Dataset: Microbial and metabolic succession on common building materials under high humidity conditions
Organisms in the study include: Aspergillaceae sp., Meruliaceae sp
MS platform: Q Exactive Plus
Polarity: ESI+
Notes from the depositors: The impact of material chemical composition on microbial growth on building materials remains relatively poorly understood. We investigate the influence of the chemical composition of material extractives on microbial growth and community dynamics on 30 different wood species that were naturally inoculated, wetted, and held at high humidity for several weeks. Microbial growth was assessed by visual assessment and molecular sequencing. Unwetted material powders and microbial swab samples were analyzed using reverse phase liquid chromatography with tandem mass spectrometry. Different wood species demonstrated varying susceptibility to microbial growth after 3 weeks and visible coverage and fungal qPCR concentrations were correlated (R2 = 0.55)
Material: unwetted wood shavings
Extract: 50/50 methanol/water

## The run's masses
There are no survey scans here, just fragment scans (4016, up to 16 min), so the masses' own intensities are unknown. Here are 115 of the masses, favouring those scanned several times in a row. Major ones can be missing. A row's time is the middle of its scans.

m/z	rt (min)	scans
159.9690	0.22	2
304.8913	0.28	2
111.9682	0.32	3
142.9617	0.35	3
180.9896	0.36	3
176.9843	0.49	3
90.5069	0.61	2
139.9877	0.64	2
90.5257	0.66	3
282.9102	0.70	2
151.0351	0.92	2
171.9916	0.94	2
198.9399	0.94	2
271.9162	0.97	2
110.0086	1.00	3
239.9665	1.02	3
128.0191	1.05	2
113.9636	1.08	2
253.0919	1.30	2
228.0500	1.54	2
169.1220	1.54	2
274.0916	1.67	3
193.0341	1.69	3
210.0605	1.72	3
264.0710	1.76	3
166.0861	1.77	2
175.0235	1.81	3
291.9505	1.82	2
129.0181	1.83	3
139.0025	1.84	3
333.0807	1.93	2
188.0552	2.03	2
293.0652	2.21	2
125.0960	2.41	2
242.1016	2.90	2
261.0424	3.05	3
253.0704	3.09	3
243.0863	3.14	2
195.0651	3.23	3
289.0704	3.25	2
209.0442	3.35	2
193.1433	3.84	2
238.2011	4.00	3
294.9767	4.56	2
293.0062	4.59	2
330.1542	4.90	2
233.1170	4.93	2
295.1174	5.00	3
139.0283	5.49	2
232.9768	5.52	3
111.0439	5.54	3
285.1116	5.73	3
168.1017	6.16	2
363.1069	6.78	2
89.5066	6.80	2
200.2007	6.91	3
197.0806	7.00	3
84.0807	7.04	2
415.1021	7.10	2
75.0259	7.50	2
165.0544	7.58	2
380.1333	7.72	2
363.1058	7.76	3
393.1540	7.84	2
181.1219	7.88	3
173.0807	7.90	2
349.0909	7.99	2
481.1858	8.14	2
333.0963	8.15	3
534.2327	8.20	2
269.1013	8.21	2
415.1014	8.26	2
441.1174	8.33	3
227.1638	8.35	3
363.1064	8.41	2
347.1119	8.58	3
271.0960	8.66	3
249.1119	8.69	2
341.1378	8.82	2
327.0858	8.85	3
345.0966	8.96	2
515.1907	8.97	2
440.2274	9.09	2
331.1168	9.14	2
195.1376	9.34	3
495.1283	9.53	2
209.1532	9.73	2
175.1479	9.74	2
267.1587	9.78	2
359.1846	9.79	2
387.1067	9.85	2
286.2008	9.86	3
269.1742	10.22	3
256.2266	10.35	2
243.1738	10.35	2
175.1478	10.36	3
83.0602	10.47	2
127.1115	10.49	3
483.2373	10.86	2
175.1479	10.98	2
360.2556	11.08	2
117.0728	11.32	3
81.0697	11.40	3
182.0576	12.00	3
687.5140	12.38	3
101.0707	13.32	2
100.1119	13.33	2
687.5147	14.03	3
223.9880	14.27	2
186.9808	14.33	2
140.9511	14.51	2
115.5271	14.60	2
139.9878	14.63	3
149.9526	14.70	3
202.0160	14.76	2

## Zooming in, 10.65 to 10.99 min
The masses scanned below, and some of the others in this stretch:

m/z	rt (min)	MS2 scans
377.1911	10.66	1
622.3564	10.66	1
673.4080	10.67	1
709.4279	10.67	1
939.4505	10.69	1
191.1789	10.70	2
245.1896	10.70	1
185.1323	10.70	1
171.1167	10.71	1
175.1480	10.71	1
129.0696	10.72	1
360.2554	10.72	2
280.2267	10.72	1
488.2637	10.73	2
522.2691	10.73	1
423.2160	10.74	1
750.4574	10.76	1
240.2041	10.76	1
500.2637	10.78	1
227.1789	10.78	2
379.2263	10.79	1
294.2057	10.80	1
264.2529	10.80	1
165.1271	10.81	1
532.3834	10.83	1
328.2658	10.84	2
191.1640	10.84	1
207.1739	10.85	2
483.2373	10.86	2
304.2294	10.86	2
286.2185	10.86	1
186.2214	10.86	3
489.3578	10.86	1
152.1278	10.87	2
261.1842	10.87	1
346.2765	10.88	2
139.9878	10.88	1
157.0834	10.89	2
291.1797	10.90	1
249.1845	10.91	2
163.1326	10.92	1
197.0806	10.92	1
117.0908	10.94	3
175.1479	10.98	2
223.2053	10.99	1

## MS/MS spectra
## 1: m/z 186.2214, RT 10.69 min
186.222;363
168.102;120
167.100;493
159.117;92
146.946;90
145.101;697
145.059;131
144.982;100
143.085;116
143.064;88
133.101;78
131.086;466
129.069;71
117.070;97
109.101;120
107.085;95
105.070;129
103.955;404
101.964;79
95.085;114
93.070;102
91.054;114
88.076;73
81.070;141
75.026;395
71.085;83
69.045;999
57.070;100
Ion formula C12H28N+; adduct and structure open. Some main peaks are unassigned, so the spectrum may be mixed.

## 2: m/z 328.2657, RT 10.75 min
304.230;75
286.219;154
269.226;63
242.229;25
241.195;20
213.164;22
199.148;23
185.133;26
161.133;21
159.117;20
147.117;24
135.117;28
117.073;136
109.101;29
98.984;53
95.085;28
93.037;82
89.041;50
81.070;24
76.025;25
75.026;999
Precursor loses C3H6 to 286.219. Formula candidates: C19H38NOS+, score 0.26.

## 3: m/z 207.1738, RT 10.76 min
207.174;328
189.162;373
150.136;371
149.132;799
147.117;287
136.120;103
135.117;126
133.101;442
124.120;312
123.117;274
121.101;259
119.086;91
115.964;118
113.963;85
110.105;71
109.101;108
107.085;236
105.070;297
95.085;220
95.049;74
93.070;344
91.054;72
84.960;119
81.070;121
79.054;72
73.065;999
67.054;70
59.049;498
Ion formula C14H23O+; adduct and structure open. (p = 1.00).
Peak formulas, by exact mass:
m/z 207.174 C14H23O+ precursor
m/z 149.132 C11H17+ loss of C3H6O
m/z 147.117 C11H15+ loss of C3H8O
m/z 135.117 C10H15+ loss of C4H8O
m/z 133.101 C10H13+ loss of C4H10O
m/z 123.117 C9H15+ loss of C5H8O
m/z 121.101 C9H13+ loss of C5H10O
m/z 119.086 C9H11+ loss of C5H12O
m/z 109.101 C8H13+ loss of C6H10O
m/z 107.085 C8H11+
m/z 105.070 C8H9+
m/z 95.085 C7H11+
m/z 95.049 C6H7O+
m/z 93.070 C7H9+
m/z 91.054 C7H7+
m/z 81.070 C6H9+
m/z 79.054 C6H7+
m/z 73.065 C4H9O+
m/z 67.054 C5H7+
m/z 59.049 C3H7O+

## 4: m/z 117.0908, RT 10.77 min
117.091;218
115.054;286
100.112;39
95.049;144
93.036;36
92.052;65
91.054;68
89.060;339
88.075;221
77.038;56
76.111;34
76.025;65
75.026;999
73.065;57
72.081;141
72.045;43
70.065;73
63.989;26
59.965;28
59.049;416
Tentative composition C6H13O2+. Possibly formed in the source.

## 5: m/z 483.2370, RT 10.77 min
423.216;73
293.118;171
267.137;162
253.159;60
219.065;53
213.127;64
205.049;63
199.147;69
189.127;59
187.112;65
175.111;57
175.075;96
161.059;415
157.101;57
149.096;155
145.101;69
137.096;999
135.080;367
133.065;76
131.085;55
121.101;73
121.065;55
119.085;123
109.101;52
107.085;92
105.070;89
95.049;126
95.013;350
[M+H]+ of Gedunin (C28H34O7); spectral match. CC(=O)OC1CC2C(C)(C)C(=O)C=CC2(C)C2CCC3(C)C(c4ccoc4)OC(=O)C4OC43C12C Isomers are not excluded. Belongs to Lipids and lipid-like molecules / Prenol lipids.
Peak formulas, by exact mass:
m/z 423.216 C26H31O5+ loss of C2H4O2
m/z 267.137 C18H19O2+
m/z 253.159 C18H21O+
m/z 213.127 C15H17O+
m/z 205.049 C11H9O4+
m/z 189.127 C13H17O+
m/z 187.112 C13H15O+
m/z 175.111 C12H15O+
m/z 175.075 C11H11O2+
m/z 161.059 C10H9O2+
m/z 157.101 C12H13+
m/z 149.096 C10H13O+
m/z 145.101 C11H13+
m/z 137.096 C9H13O+
m/z 135.080 C9H11O+
m/z 133.065 C9H9O+
m/z 131.085 C10H11+
m/z 121.101 C9H13+
m/z 121.065 C8H9O+
m/z 119.085 C9H11+
m/z 109.101 C8H13+
m/z 107.085 C8H11+
m/z 105.070 C8H9+
m/z 95.049 C6H7O+
m/z 95.013 C5H3O2+

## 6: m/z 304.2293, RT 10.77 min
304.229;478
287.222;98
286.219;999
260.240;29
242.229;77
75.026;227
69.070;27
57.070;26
Precursor loses H2O to 286.219. Formula candidates: C16H34NO2S+, score 0.36.

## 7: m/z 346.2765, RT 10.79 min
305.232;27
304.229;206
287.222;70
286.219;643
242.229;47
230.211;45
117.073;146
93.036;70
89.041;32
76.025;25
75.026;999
Precursor loses C3H6 to 304.229. Formula candidates: C19H40NO2S+, score 0.90. If right, neutral C19H39NO2S, [M+H]+. Assuming C19H40NO2S+: fragment formulas: 304.229 C16H34NO2S+, 286.219 C16H32NOS+, 230.211 C13H28NO2+, 117.073 C6H13S+, 93.036 C3H9OS+, 75.026 C3H7S+.

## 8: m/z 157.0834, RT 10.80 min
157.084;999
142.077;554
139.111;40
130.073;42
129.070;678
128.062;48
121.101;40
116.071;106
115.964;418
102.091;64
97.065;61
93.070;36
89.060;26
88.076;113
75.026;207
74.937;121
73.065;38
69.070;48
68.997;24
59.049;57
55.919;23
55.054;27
Ion formula C6H14NaO3+; adduct and structure open. This ion alone may not settle the call. Some main peaks are unassigned, so the spectrum may be mixed.

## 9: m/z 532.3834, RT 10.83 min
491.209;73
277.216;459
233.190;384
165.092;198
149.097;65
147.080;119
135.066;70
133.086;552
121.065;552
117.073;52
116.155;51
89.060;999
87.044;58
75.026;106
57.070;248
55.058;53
Likely CC(C)(C)CC(C)(C)c1ccc(OCCOCCOCCOCCOCCOCCOCCO)cc1 (C28H50O8, [M+NH4]+). (p = 0.77). Likely class: Benzene and substituted derivatives.
Peak formulas, by exact mass:
m/z 277.216 C18H29O2+ (*CCOCCOc1ccc(C(C)(C)CC(C)(C)C)cc1)
m/z 233.190 C16H25O+ (*CCOc1ccc(C(C)(C)CC(C)(C)C)cc1)
m/z 165.092 C10H13O2+
m/z 149.097 C10H13O+
m/z 147.080 C10H11O+
m/z 135.066 C5H11O4+
m/z 121.065 C8H9O+
m/z 87.044 C4H7O2+
m/z 57.070 C4H9+ (*C(C)(C)C)
Structure candidates for C28H50O8 [M+NH4]+, most likely first:
CC(C)(C)CC(C)(C)c1ccc(OCCOCCOCCOCCOCCOCCOCCO)cc1: 77%
none of these: 23%

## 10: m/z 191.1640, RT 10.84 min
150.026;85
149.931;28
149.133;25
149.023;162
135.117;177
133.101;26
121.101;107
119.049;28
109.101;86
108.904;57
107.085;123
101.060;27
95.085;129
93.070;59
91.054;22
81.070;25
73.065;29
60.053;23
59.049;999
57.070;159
C10H23O3+; most likely C10H22O3 as [M+H]+. No structure assigned. (p = 0.92). Likely class: Organooxygen compounds.
Peak formulas, by exact mass:
m/z 121.101 C9H13+
m/z 109.101 C8H13+
m/z 107.085 C8H11+
m/z 95.085 C7H11+
m/z 93.070 C7H9+
m/z 59.049 C3H7O+
m/z 57.070 C4H9+
Structure candidates for C10H22O3 [M+H]+, most likely first:
1-(1-butoxypropan-2-yloxy)propan-2-ol, CCCCOCC(C)OCC(C)O: 17%
3-(3-butoxypropoxy)propan-1-ol, CCCCOCCCOCCCO (in silico): 3%
none of these: 80%

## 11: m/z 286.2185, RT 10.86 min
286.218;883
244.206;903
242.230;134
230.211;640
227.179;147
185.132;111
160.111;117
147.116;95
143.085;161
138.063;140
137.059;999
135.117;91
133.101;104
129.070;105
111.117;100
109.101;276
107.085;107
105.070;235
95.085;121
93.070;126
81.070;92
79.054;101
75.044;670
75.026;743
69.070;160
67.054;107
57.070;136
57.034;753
By mass alone: 135.117 C10H15+, 129.070 C10H9+, 111.117 C8H15+, 109.101 C8H13+, 95.085 C7H11+, 81.070 C6H9+, 79.054 C6H7+, 75.044 C3H7O2+, 69.070 C5H9+, 67.054 C5H7+, 57.070 C4H9+, 57.034 C3H5O+.

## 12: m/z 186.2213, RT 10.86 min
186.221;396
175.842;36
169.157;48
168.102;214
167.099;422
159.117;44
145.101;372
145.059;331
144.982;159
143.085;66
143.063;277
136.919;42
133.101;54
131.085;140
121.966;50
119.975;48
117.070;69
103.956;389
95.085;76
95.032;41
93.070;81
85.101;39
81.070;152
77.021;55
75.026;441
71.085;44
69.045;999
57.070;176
Ion formula C12H28N+; adduct and structure open. This scan alone may not settle the call. Some main peaks are unassigned, so the spectrum may be mixed.

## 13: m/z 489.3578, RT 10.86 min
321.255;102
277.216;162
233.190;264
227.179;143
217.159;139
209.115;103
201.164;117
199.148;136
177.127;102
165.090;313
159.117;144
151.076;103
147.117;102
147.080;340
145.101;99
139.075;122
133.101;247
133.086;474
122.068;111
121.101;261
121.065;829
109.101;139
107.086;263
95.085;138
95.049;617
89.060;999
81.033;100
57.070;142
[M+H]+ of C30H48O5; probably Asiatic Acid, CC1CCC2(C(=O)O)CCC3(C)C(=CCC4C5(C)CC(O)C(O)C(C)(CO)C5CCC43C)C2C1C or a near isomer. (p = 0.80).
Peak formulas, by exact mass:
m/z 277.216 C18H29O2+
m/z 233.190 C16H25O+
m/z 227.179 C17H23+
m/z 217.159 C15H21O+
m/z 201.164 C15H21+
m/z 199.148 C15H19+
m/z 177.127 C12H17O+
m/z 165.090 C10H13O2+
m/z 159.117 C12H15+
m/z 151.076 C9H11O2+
m/z 147.117 C11H15+
m/z 147.080 C10H11O+
m/z 145.101 C11H13+
m/z 139.075 C8H11O2+
m/z 133.101 C10H13+
m/z 121.101 C9H13+
m/z 121.065 C8H9O+
m/z 109.101 C8H13+
m/z 107.086 C8H11+
m/z 95.085 C7H11+
m/z 95.049 C6H7O+
m/z 81.033 C5H5O+
m/z 57.070 C4H9+
Structure candidates for C30H48O5 [M+H]+, most likely first:
Asiatic Acid, CC1CCC2(C(=O)O)CCC3(C)C(=CCC4C5(C)CC(O)C(O)C(C)(CO)C5CCC43C)C2C1C: 44%
CC1CC2OC3(OC2C(C)(C)O)C1C1(C)CCC24CC25CCC(O)C(C)(C)C5CCC4C1(C)C3O: 6%
bayogenin, CC1(C)CCC2(C(=O)O)CCC3(C)C(=CCC4C5(C)CC(O)C(O)C(C)(CO)C5CCC43C)C2C1: 5%
none of these: 45%

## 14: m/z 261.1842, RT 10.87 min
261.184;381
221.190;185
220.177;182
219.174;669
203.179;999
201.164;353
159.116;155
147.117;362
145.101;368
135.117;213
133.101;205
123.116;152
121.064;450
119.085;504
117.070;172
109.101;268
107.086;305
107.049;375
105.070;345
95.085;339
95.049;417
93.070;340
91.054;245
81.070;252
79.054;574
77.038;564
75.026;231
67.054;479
Ion formula C17H25O2+; adduct and structure open. (p = 1.00).
Peak formulas, by exact mass:
m/z 261.184 C17H25O2+ precursor
m/z 219.174 C15H23O+ loss of C2H2O
m/z 203.179 C15H23+ loss of C2H2O2
m/z 201.164 C15H21+ loss of C2H4O2
m/z 159.116 C12H15+
m/z 147.117 C11H15+
m/z 145.101 C11H13+
m/z 135.117 C10H15+
m/z 133.101 C10H13+
m/z 123.116 C9H15+
m/z 121.064 C8H9O+
m/z 119.085 C9H11+
m/z 117.070 C9H9+
m/z 109.101 C8H13+
m/z 107.086 C8H11+
m/z 107.049 C7H7O+
m/z 105.070 C8H9+
m/z 95.085 C7H11+
m/z 95.049 C6H7O+
m/z 93.070 C7H9+
m/z 91.054 C7H7+
m/z 81.070 C6H9+
m/z 79.054 C6H7+
m/z 77.038 C6H5+
m/z 67.054 C5H7+

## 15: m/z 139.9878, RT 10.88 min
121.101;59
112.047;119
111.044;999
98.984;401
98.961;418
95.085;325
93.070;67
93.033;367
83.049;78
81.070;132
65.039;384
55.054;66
Likely inorganic or metal-containing ion. This scan alone may not settle the call. (p = 0.77)

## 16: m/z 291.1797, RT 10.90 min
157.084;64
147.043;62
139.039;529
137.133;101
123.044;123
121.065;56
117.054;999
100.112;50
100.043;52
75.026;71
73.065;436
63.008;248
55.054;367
C14H27O6+; most likely C14H26O6 as [M+H]+. No structure assigned. (p = 0.91).
Peak formulas, by exact mass:
m/z 147.043 C9H7O2+
m/z 139.039 C7H7O3+
m/z 137.133 C10H17+
m/z 123.044 C7H7O2+
m/z 121.065 C8H9O+
m/z 117.054 C5H9O3+
m/z 73.065 C4H9O+
m/z 63.008 CH3O3+
m/z 55.054 C4H7+
Structure candidates for C14H26O6 [M+H]+, most likely first:
CC(OC(=O)OC(C)(C)C)C(C)OC(=O)OC(C)(C)C: 8%
CC(C)COC(=O)OC(C)C(C)OC(=O)OCC(C)C: 4%
butan-2-yl 3-butan-2-yloxycarbonyloxybutan-2-yl carbonate, CCC(C)OC(=O)OC(C)C(C)OC(=O)OC(C)CC: 4%
none of these: 84%

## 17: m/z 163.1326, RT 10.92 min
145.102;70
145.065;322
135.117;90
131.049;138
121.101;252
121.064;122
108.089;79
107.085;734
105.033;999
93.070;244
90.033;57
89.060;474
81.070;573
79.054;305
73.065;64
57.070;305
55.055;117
C8H19O3+; most likely C8H18O3 as [M+H]+. No structure assigned.

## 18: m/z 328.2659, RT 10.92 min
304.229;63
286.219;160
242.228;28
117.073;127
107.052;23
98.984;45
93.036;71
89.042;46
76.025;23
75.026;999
Precursor loses C3H6 to 286.219. Formula candidates: C19H38NOS+, score 0.56. If right, neutral C19H37NOS, [M+H]+. Assuming C19H38NOS+: fragments: 286.219 C16H32NOS+, 117.073 C6H13S+, 93.036 C3H9OS+, 89.042 C4H9S+, 75.026 C3H7S+.

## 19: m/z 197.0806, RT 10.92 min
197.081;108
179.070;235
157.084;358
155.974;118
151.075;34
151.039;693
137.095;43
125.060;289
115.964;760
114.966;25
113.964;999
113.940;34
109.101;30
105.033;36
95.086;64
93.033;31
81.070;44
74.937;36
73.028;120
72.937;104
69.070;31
C10H13O4+; most likely C10H12O4 as [M+H]+. No structure assigned. Some main peaks are unassigned, so the spectrum may be mixed.

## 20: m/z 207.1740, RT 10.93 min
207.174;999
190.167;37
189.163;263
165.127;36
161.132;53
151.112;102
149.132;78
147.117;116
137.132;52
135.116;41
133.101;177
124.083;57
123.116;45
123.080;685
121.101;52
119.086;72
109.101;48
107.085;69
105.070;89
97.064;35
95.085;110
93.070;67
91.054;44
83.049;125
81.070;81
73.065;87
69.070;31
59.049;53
Ion formula C14H23O+; adduct and structure open. (p = 1.00).
Peak formulas, by exact mass:
m/z 207.174 C14H23O+ precursor
m/z 189.163 C14H21+ loss of H2O
m/z 165.127 C11H17O+ loss of C3H6
m/z 161.132 C12H17+ loss of C2H6O
m/z 151.112 C10H15O+ loss of C4H8
m/z 149.132 C11H17+ loss of C3H6O
m/z 147.117 C11H15+ loss of C3H8O
m/z 137.132 C10H17+ loss of C4H6O
m/z 135.116 C10H15+ loss of C4H8O
m/z 133.101 C10H13+ loss of C4H10O
m/z 123.116 C9H15+ loss of C5H8O
m/z 123.080 C8H11O+ loss of C6H12
m/z 121.101 C9H13+ loss of C5H10O
m/z 119.086 C9H11+ loss of C5H12O
m/z 109.101 C8H13+ loss of C6H10O
m/z 107.085 C8H11+
m/z 105.070 C8H9+
m/z 97.064 C6H9O+
m/z 95.085 C7H11+
m/z 93.070 C7H9+
m/z 91.054 C7H7+
m/z 83.049 C5H7O+
m/z 81.070 C6H9+
m/z 73.065 C4H9O+
m/z 69.070 C5H9+
m/z 59.049 C3H7O+

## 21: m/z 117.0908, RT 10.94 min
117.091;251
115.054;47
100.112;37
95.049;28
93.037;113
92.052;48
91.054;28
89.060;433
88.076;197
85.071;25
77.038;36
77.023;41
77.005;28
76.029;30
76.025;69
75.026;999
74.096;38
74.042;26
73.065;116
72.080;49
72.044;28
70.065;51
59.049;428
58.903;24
Tentative composition C6H13O2+. Possibly formed in the source.

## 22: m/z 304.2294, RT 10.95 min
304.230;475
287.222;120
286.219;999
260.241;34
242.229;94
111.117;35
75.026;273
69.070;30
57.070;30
Precursor loses H2O to 286.219. Formula candidates: C16H34NO2S+, score 0.65. If right, neutral C16H33NO2S, [M+H]+. Assuming C16H34NO2S+: assigned ions: 286.219 C16H32NOS+, 75.026 C3H7S+.

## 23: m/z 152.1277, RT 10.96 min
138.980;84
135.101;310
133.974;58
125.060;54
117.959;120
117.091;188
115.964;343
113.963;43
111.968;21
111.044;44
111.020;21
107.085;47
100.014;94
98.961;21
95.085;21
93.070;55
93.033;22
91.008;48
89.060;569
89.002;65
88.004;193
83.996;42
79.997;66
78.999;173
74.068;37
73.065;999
Tentatively 2-(2-Ethoxyethoxy)ethanol, CCOCCOCCO (C6H14O3, [M+NH4]+). (p = 0.67).
Peak formulas, by exact mass:
m/z 135.101 C6H15O3+ loss of NH3
m/z 117.091 C6H13O2+ loss of H2O + NH3
m/z 89.060 C4H9O2+
m/z 73.065 C4H9O+
Structure candidates for C6H14O3 [M+NH4]+, most likely first:
2-(2-Ethoxyethoxy)ethanol, CCOCCOCCO: 67%
none of these: 33%

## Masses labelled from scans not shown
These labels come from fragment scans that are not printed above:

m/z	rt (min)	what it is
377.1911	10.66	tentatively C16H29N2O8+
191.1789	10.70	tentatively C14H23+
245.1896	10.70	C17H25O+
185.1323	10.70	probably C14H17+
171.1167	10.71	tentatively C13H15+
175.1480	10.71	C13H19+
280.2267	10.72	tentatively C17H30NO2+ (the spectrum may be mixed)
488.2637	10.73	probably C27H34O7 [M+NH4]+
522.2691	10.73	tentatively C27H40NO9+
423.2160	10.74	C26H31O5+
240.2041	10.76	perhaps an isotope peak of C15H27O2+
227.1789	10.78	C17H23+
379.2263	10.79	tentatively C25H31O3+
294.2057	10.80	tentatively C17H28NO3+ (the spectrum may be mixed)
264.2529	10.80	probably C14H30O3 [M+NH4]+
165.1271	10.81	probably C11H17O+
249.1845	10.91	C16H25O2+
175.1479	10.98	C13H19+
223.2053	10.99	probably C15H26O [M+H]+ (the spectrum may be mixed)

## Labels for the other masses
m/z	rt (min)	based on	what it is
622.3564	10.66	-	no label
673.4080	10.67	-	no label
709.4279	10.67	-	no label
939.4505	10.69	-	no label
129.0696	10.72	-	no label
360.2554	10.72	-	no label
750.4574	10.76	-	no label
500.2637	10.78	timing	probably [M+NH4]+ of the molecule that gives 483.2373 (putatively Gedunin)
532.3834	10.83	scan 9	likely CC(C)(C)CC(C)(C)c1ccc(OCCOCCOCCOCCOCCOCCOCCO)cc1, C28H50O8 [M+NH4]+, usually a lab contaminant
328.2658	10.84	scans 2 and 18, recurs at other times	no label (perhaps background, or a peak's tail)
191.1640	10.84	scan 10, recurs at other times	probably C10H22O3 [M+H]+ (perhaps background, or a peak's tail)
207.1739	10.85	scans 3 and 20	C14H23O+
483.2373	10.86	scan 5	putatively Gedunin, C28H34O7 [M+H]+
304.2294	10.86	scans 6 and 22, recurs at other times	no label (perhaps background, or a peak's tail)
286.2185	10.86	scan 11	no label
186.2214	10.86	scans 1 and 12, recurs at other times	probably C12H28N+ (the spectrum may be mixed) (perhaps background, or a peak's tail)
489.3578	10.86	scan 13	likely Asiatic Acid or an isomer, C30H48O5 [M+H]+
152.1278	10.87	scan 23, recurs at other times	tentatively 2-(2-Ethoxyethoxy)ethanol, C6H14O3 [M+NH4]+, usually a lab contaminant (perhaps background, or a peak's tail)
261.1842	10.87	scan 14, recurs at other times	C17H25O2+ (perhaps background, or a peak's tail)
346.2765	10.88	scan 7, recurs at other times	no label (perhaps background, or a peak's tail)
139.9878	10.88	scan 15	probably an inorganic or metal-containing ion
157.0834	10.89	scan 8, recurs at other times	probably C6H14NaO3+ (the spectrum may be mixed) (perhaps background, or a peak's tail)
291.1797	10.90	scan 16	probably C14H26O6 [M+H]+
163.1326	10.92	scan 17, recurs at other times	probably C8H18O3 [M+H]+ (perhaps background, or a peak's tail)
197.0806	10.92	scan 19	probably C10H12O4 [M+H]+ (the spectrum may be mixed)
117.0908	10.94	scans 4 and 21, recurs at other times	tentatively C6H13O2+ (perhaps background, or a peak's tail)

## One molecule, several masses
- At 10.86 min, 2 masses probably come from one molecule, putatively Gedunin (C28H34O7): 483.2373 [M+H]+ and 500.2637 [M+NH4]+.